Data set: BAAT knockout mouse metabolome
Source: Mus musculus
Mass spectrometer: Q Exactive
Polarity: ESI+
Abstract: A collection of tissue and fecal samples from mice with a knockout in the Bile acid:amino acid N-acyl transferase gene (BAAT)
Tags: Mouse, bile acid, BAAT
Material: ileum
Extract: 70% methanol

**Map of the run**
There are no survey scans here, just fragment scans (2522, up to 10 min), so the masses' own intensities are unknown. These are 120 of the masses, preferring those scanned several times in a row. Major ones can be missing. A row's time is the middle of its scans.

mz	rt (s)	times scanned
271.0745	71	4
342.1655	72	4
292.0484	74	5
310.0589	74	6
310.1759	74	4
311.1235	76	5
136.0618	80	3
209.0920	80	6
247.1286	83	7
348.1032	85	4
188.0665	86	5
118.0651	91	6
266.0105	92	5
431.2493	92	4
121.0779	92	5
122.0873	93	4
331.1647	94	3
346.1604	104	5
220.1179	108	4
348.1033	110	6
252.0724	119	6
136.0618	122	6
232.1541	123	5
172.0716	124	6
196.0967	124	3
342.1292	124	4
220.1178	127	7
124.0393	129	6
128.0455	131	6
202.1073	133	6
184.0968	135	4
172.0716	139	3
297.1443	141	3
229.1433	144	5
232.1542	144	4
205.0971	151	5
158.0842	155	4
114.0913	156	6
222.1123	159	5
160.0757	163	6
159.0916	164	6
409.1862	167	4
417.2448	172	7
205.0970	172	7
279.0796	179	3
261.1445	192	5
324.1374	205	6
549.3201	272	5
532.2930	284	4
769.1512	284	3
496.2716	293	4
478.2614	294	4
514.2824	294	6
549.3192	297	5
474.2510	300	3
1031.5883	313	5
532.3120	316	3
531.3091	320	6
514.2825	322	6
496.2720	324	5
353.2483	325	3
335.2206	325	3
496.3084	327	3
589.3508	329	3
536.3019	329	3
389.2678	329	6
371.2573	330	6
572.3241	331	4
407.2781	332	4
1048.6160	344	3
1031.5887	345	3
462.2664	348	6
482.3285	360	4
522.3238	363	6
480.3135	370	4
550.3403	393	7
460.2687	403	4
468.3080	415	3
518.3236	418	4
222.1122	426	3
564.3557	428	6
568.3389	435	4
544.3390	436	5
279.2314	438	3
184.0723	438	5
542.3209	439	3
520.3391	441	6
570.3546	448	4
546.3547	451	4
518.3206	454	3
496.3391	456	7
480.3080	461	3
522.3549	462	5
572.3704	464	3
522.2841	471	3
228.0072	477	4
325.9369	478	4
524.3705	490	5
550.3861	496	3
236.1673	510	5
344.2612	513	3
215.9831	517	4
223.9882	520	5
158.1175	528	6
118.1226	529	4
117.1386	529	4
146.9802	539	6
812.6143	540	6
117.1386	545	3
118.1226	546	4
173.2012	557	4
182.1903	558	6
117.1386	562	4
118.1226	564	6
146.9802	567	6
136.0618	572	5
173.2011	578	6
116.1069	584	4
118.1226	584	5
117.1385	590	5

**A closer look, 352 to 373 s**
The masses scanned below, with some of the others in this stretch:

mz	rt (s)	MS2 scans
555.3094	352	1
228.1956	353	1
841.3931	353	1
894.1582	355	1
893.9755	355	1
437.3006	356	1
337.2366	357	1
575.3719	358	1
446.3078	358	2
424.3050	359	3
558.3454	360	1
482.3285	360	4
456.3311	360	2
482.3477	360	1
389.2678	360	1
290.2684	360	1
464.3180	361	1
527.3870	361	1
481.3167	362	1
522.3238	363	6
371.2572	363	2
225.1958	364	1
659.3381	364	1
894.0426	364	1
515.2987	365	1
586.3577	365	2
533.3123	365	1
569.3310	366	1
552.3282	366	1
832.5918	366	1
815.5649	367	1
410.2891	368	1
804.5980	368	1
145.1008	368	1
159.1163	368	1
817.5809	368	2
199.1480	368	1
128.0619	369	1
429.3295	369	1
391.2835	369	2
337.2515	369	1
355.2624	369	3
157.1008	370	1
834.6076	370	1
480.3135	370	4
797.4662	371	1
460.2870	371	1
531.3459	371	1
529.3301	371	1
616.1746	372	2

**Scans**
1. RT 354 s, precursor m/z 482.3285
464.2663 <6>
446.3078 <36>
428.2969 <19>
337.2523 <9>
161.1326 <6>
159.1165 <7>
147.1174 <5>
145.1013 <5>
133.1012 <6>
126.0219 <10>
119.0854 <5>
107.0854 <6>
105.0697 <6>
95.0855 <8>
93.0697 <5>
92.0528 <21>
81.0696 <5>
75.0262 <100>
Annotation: Ion C27H48NO4S+, likely [M+H]+ of C27H47NO4S; structure open. (p = 0.96). Class: Steroids and steroid derivatives.
Chance of each structure for C27H47NO4S [M+H]+: 45% CSCCNC(=O)CCC(C)C1CCC2C3C(O)CC4CC(O)CCC4(C)C3CC(O)C12C; 14% CSCCNC(=O)CCC(C)C1CCC2C3C(O)C(O)C4CC(O)CCC4(C)C3CCC12C; 3% CSCCNC(=O)CCC(C)C1C(O)CC2C3C(O)CC4CC(O)CCC4(C)C3CCC21C (in silico); 38% other

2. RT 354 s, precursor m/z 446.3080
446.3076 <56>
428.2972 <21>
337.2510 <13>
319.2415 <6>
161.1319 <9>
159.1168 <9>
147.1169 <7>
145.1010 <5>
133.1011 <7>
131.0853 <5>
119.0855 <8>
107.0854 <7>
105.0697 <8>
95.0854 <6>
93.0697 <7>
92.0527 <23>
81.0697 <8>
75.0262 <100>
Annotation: Elutes with scan 1, and the two masses fit one molecule, C27H47NO4S, as [M+H]+ there and [M+H-2H2O]+ here. So this ion is probably C27H44NO2S+.

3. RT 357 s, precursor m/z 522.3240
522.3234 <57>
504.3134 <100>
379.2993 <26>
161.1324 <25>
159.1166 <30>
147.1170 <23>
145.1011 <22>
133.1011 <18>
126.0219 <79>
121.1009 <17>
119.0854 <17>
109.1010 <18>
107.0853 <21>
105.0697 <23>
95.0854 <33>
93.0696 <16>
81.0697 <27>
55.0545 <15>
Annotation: Level 3: related to the [M+H-2H2O]+ ion of (((7a,12b)-7,12-dihydroxy-24-oxocholan-24-yl)amino)ethanesulfonic acid, CC(CCC(=O)NCCS(=O)(=O)O)C1CCC2C3C(O)CC4CCCCC4(C)C3CC(O)C12C, with +C3H6O (+58.0419 Da). 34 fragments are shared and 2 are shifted. That gives C29H48NO5S+. The formula is firmer than the structure.

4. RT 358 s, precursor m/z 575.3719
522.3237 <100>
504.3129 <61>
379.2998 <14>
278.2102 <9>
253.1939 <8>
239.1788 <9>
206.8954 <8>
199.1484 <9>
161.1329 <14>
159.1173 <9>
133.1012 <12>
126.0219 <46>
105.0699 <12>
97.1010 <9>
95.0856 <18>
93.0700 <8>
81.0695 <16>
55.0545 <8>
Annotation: Assigned product ions: 522.3237 C29H48NO5S+, 504.3129 C29H46NO4S+, 126.0219 C2H8NO3S+, 95.0856 C7H11+. Tentatively CC(CCCC(C)C1CCC2C3C(O)CC4CC(O)CCC4(C)C3CC(O)C12C)C(=O)NCCS(=O)(=O)O or a related isomer (C29H51NO7S, [M+NH4]+). (p = 0.52). Class: Steroids and steroid derivatives.
Chance of each structure for C29H51NO7S [M+NH4]+: 27% CC(CCCC(C)C1CCC2C3C(O)CC4CC(O)CCC4(C)C3CC(O)C12C)C(=O)NCCS(=O)(=O)O; 3% CC(CCCC(C)C1CCC2C3C(O)CC4CC(O)CC(O)C4(C)C3CCC12C)C(=O)NCCS(=O)(=O)O; 70% other

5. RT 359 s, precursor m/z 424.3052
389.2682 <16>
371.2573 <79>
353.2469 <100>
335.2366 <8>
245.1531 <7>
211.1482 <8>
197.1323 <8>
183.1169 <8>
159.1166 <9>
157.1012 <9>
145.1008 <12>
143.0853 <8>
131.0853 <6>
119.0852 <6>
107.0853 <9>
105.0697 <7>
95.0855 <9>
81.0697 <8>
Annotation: Fragments: 371.2573 C24H35O3+, 353.2469 C24H33O2+, 145.1008 C11H13+. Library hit: 3-Dehydrocholic acid; C24H38O5; [M+NH4]+; CC(CCC(=O)O)C1CCC2C3C(O)CC4CC(=O)CCC4(C)C3CC(O)C12C. Class: Steroids and steroid derivatives.

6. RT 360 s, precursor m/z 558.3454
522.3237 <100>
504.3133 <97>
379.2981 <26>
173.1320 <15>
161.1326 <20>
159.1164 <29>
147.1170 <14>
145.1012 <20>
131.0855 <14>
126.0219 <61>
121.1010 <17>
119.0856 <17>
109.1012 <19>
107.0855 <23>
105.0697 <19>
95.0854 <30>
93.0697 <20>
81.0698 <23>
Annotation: Comes out with scan 4, and the two masses fit one molecule, C29H51NO7S, as [M+NH4]+ there and [M+H]+ here. The ion is then C29H52NO7S+.

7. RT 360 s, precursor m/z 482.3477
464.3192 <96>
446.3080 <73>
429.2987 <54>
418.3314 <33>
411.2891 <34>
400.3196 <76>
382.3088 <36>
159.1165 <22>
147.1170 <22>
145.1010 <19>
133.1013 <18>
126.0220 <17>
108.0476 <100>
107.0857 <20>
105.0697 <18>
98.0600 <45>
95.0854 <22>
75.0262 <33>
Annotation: Precursor loses CH2O2 + H2O to 418.3314. Ion formula probably C27H48NO6+. (p = 0.89) Class: Steroids and steroid derivatives. A better scan would help confirm this.

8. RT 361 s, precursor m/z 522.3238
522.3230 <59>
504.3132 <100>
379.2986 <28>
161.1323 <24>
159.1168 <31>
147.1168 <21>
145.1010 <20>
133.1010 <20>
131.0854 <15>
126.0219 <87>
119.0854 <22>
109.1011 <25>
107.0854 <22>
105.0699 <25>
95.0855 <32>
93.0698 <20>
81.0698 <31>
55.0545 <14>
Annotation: Elutes with scan 4, and the two masses fit one molecule, C29H51NO7S, as [M+NH4]+ there and [M+H-2H2O]+ here. So this ion is probably C29H48NO5S+.

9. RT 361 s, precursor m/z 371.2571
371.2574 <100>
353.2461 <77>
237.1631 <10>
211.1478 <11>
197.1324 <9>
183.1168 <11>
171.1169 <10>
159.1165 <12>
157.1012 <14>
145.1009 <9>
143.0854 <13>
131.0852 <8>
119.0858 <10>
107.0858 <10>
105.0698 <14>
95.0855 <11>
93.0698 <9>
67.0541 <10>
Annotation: Appears at about the same time as scan 5, and together they fit one molecule, C24H38O5, as [M+NH4]+ there and [M+H-2H2O]+ here. That would make the ion C24H35O3+.

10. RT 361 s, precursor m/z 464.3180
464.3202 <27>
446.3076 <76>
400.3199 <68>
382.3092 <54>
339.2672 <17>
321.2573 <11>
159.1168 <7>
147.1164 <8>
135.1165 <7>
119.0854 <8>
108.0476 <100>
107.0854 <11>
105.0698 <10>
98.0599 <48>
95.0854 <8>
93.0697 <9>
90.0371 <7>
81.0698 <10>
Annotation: Precursor loses H2O to 446.3076. Ion formula probably C27H46NO3S+. (p = 0.80)

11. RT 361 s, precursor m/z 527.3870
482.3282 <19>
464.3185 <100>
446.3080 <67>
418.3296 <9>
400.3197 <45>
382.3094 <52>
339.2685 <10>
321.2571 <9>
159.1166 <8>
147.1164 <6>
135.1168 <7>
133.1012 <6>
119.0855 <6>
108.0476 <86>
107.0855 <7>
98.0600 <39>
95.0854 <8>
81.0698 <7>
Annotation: Precursor loses C2H7N to 482.3282. Ion formula probably C29H55N2O4S+. (p = 0.75) Class: Steroids and steroid derivatives. A better scan would help confirm this.

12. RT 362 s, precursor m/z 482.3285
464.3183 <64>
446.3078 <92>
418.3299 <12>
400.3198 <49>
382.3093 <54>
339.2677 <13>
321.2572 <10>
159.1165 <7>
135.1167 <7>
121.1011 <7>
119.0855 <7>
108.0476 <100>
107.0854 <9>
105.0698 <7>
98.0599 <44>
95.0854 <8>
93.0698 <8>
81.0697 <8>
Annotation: The ion is C27H48NO4S+. (p = 0.96) Class: Steroids and steroid derivatives.

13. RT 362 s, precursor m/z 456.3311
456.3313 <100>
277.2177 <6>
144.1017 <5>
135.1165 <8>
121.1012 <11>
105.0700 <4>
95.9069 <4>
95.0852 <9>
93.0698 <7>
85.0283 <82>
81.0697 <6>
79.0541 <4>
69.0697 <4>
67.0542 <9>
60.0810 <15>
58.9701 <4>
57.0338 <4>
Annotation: Fragments: 121.1012 C9H13+, 85.0283 C4H5O2+, 60.0810 C3H10N+. [M+H]+ of CAR 18:2;O2, C25H45NO6 (rule-based lipid annotation).

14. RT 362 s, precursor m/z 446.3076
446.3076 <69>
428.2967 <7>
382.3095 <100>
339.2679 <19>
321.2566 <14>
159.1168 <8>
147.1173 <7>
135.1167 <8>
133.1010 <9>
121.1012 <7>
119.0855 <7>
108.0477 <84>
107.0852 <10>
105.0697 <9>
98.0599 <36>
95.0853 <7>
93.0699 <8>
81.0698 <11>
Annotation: Comes out with scan 1, and together they fit one molecule, C27H47NO4S, as [M+H]+ there and [M+H-2H2O]+ here. So this ion is probably C27H44NO2S+.

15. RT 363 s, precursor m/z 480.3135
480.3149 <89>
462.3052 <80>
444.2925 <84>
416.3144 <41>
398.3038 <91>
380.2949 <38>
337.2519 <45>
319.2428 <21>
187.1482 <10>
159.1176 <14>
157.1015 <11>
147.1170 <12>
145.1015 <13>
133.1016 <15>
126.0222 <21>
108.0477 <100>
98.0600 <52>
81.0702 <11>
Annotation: Ion formula probably C27H46NO4S+. (p = 0.69) Class: Steroids and steroid derivatives.

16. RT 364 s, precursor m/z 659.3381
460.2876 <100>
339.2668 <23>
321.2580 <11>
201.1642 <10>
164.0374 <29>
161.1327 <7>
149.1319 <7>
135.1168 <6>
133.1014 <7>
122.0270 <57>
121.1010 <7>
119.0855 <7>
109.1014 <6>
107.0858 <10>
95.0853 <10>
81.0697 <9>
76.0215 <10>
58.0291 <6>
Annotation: Small ions: 161.1327 C12H17+, 133.1014 C10H13+, 107.0858 C8H11+, 95.0853 C7H11+, 81.0697 C6H9+. No formula scored well. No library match.

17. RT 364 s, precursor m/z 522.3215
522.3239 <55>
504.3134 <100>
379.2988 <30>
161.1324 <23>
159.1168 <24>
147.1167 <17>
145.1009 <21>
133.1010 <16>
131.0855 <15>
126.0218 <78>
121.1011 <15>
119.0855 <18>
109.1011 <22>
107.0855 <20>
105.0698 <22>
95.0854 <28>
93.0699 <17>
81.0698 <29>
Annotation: Comes out with scan 4, and together they fit one molecule, C29H51NO7S, as [M+NH4]+ there and [M+H-2H2O]+ here. The ion is then C29H48NO5S+.

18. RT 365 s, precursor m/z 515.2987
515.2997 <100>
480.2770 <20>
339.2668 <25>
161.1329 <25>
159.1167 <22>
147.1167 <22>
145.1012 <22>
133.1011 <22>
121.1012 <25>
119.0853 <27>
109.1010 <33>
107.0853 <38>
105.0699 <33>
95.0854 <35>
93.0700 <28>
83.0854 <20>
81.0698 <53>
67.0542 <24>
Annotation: Ion formula probably C30H43O7+. (p = 0.54)

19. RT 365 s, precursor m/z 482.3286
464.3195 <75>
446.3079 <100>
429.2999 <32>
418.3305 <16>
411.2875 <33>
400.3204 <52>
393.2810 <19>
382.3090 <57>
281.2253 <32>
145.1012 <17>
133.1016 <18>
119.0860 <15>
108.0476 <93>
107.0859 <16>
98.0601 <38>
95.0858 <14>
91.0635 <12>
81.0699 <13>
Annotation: The ion is C27H48NO4S+. (p = 0.96) Class: Steroids and steroid derivatives.

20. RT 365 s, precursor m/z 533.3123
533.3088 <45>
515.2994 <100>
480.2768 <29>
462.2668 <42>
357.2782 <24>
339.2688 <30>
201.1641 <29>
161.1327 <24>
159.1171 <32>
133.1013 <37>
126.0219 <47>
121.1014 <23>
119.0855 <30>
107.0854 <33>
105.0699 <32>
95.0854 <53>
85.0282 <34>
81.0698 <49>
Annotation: Ion C30H45O8+, likely [M+H-2H2O]+ of C30H48O10; structure open. (p = 0.93) Class: Steroids and steroid derivatives.

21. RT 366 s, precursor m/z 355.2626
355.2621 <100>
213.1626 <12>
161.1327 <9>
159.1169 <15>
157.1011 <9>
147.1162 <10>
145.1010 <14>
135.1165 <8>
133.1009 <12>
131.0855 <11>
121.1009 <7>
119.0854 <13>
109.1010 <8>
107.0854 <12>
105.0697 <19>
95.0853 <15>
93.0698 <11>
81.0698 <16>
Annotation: The ion is C24H35O2+. (p = 1.00) Class: Steroids and steroid derivatives. Possibly formed in the source.

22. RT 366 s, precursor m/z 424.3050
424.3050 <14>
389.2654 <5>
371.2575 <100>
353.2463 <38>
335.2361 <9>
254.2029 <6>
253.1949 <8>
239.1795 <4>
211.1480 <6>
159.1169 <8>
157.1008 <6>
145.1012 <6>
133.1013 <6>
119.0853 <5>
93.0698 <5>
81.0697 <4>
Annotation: Level 3: C24H38O5 | [M+NH4]+ | 3-Dehydrocholic acid or isomer | CC(CCC(=O)O)C1CCC2C3C(O)CC4CC(=O)CCC4(C)C3CC(O)C12C. (Steroids and steroid derivatives)

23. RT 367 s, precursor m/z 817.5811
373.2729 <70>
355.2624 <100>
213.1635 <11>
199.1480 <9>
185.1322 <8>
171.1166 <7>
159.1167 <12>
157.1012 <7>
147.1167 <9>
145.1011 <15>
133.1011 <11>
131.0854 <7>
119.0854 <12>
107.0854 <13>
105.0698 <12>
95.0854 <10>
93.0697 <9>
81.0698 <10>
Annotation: Assigned product ions: 373.2729 C24H37O3+, 355.2624 C24H35O2+, 159.1167 C12H15+, 145.1011 C11H13+, 107.0854 C8H11+, 105.0698 C8H9+. The ion is C48H81O10+. (p = 1.00) Class: Steroids and steroid derivatives.

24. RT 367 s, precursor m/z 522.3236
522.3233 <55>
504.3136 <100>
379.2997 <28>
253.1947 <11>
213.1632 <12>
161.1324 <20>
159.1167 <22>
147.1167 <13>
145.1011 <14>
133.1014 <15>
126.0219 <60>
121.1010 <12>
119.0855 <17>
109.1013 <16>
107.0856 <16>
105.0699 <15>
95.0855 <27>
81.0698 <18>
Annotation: Comes out with scan 4, and together they fit one molecule, C29H51NO7S, as [M+NH4]+ there and [M+H-2H2O]+ here. That would make the ion C29H48NO5S+.

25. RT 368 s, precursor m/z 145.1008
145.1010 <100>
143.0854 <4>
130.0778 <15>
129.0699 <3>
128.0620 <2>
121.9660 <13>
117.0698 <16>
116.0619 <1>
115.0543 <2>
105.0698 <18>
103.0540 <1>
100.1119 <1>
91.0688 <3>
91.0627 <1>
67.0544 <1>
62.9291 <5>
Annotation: The ion is C11H13+. (p = 1.00)

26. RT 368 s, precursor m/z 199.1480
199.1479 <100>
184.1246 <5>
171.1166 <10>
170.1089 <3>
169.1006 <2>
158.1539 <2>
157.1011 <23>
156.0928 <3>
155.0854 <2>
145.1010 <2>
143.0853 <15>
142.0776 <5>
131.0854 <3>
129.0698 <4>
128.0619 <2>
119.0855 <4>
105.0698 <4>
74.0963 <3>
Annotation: Assigned product ions: 171.1166 C13H15+, 157.1011 C12H13+, 143.0853 C11H11+, 129.0698 C10H9+. The ion is C15H19+. (p = 1.00)

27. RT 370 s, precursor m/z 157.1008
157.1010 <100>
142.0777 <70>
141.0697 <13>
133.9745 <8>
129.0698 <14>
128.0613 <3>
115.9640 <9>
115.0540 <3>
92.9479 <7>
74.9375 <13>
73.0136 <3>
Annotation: The ion is C12H13+. (p = 1.00)

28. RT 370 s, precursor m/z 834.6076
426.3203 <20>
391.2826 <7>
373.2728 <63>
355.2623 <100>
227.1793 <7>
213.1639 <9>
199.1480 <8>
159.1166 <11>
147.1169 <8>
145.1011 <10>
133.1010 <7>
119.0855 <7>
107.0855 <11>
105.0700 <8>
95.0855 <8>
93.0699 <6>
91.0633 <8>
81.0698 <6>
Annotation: [2M+NH4]+ of C24H40O5; best candidate, uncertain: cholic acid, CC(CCC(=O)O)C1CCC2C3C(O)CC4CC(O)CCC4(C)C3CC(O)C12C. (p = 0.52) Class: Steroids and steroid derivatives. Another ion of the same compound would help confirm this.

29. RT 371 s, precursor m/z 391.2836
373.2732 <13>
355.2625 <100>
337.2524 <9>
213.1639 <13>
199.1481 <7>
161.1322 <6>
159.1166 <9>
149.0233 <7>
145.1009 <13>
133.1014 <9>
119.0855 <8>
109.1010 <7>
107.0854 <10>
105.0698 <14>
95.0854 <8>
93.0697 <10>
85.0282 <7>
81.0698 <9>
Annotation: Comes out with scan 28, and the two masses fit one molecule, C24H40O5, as [2M+NH4]+ there and [M+H-H2O]+ here. Assigned ions: 373.2732 C24H37O3+, 355.2625 C24H35O2+, 105.0698 C8H9+. C24H40O5, seen as [M+H-H2O]+. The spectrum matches cholic acid, CC(CCC(=O)O)C1CCC2C3C(O)CC4CC(O)CCC4(C)C3CC(O)C12C (MSI level 2). No standard was run, so an isomer is possible. (Lipids and lipid-like molecules / Steroids and steroid derivatives)

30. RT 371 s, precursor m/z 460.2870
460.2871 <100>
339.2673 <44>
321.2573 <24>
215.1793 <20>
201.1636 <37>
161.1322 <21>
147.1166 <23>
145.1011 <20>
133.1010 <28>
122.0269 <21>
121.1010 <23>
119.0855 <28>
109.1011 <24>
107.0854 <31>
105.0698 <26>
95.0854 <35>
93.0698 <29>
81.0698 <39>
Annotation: The ion is C27H42NO3S+. (p = 0.99) Class: Steroids and steroid derivatives.

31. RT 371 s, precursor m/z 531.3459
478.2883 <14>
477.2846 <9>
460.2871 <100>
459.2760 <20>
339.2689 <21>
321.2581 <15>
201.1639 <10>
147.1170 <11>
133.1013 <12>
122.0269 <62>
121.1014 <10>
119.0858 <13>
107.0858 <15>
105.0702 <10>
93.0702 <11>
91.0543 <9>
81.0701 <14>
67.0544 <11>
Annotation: Ion formula probably C27H51N2O6S+. (p = 0.54) Class: Steroids and steroid derivatives.

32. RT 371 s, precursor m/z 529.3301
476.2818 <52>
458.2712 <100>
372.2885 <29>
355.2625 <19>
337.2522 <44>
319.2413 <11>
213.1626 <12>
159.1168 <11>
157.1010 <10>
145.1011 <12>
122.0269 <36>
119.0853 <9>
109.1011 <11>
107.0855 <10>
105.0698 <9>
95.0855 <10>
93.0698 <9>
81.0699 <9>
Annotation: [M+NH4]+ of C27H45NO6S. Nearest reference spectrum Cys-CA, C1C(O)CCC2(C)C1CC(O)C1C2CC(O)C2(C)C(C(C)CCC(=O)NC(CS)C(=O)O)CCC12; the fit is partial, so an isomer is as likely.

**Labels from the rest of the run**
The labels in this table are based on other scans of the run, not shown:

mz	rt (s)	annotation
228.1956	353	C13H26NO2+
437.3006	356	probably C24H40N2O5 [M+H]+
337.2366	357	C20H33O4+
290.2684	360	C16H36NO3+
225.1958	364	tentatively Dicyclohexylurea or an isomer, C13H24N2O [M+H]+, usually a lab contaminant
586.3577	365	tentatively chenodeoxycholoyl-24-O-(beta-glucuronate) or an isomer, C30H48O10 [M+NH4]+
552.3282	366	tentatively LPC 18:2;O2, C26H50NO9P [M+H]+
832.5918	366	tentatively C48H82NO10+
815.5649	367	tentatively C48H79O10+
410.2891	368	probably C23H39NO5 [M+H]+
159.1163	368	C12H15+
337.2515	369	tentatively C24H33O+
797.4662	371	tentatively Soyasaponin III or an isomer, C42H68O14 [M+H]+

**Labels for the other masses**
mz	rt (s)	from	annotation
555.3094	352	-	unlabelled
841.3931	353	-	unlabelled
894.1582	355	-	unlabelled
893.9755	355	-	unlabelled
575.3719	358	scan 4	tentatively CC(CCCC(C)C1CCC2C3C(O)CC4CC(O)CCC4(C)C3CC(O)C12C)C(=O)NCCS(=O)(=O)O or an isomer, C29H51NO7S [M+NH4]+
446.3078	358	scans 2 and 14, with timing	probably [M+H-2H2O]+ of the molecule that gives 482.3285 (C27H47NO4S)
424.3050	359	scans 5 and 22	putatively 3-Dehydrocholic acid, C24H38O5 [M+NH4]+
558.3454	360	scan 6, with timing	probably [M+H]+ of the molecule that gives 575.3719 (C29H51NO7S)
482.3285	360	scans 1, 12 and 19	probably C27H47NO4S [M+H]+
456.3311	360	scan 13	CAR 18:2;O2, C25H45NO6 [M+H]+
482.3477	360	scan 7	tentatively C27H48NO6+
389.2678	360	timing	probably [M+H-H2O]+ of the molecule that gives 424.3050 (putatively 3-Dehydrocholic acid)
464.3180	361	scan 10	tentatively C27H46NO3S+
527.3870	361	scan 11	tentatively C29H55N2O4S+
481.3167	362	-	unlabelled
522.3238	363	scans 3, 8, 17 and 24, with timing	probably [M+H-2H2O]+ of the molecule that gives 575.3719 (C29H51NO7S)
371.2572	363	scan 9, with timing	probably [M+H-2H2O]+ of the molecule that gives 424.3050 (putatively 3-Dehydrocholic acid)
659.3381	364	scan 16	unlabelled
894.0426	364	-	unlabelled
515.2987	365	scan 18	tentatively C30H43O7+
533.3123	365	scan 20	probably C30H48O10 [M+H-2H2O]+
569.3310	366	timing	probably [M+H]+ of the molecule that gives 586.3577 (tentatively chenodeoxycholoyl-24-O-(beta-glucuronate) or an isomer)
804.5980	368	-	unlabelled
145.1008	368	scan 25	C11H13+
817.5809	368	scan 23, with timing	probably [2M+H]+ of the molecule that gives 391.2835 (putatively cholic acid)
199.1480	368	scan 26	C15H19+
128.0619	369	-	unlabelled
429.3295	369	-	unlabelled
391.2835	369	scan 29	putatively cholic acid, C24H40O5 [M+H-H2O]+
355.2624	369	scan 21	C24H35O2+
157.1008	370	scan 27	C12H13+
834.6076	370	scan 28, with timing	probably [2M+NH4]+ of the molecule that gives 391.2835 (putatively cholic acid)
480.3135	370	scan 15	tentatively C27H46NO4S+
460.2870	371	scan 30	C27H42NO3S+
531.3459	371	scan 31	tentatively C27H51N2O6S+
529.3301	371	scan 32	tentatively Cys-CA or an isomer, C27H45NO6S [M+NH4]+
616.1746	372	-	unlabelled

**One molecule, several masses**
- At 358 s, 3 masses probably come from one molecule, tentatively CC(CCCC(C)C1CCC2C3C(O)CC4CC(O)CCC4(C)C3CC(O)C12C)C(=O)NCCS(=O)(=O)O or an isomer (C29H51NO7S): 575.3719 [M+NH4]+, 558.3454 [M+H]+ and 522.3238 [M+H-2H2O]+.
- At 359 s, 3 masses probably come from one molecule, putatively 3-Dehydrocholic acid (C24H38O5): 424.3050 [M+NH4]+, 389.2678 [M+H-H2O]+ and 371.2572 [M+H-2H2O]+.
- At 360 s, 2 masses probably come from one molecule, C27H47NO4S: 482.3285 [M+H]+ and 446.3078 [M+H-2H2O]+.
- At 365 s, 2 masses probably come from one molecule, tentatively chenodeoxycholoyl-24-O-(beta-glucuronate) or an isomer (C30H48O10): 586.3577 [M+NH4]+ and 569.3310 [M+H]+.
- At 369 s, 3 masses probably come from one molecule, putatively cholic acid (C24H40O5): 391.2835 [M+H-H2O]+, 817.5809 [2M+H]+ and 834.6076 [2M+NH4]+.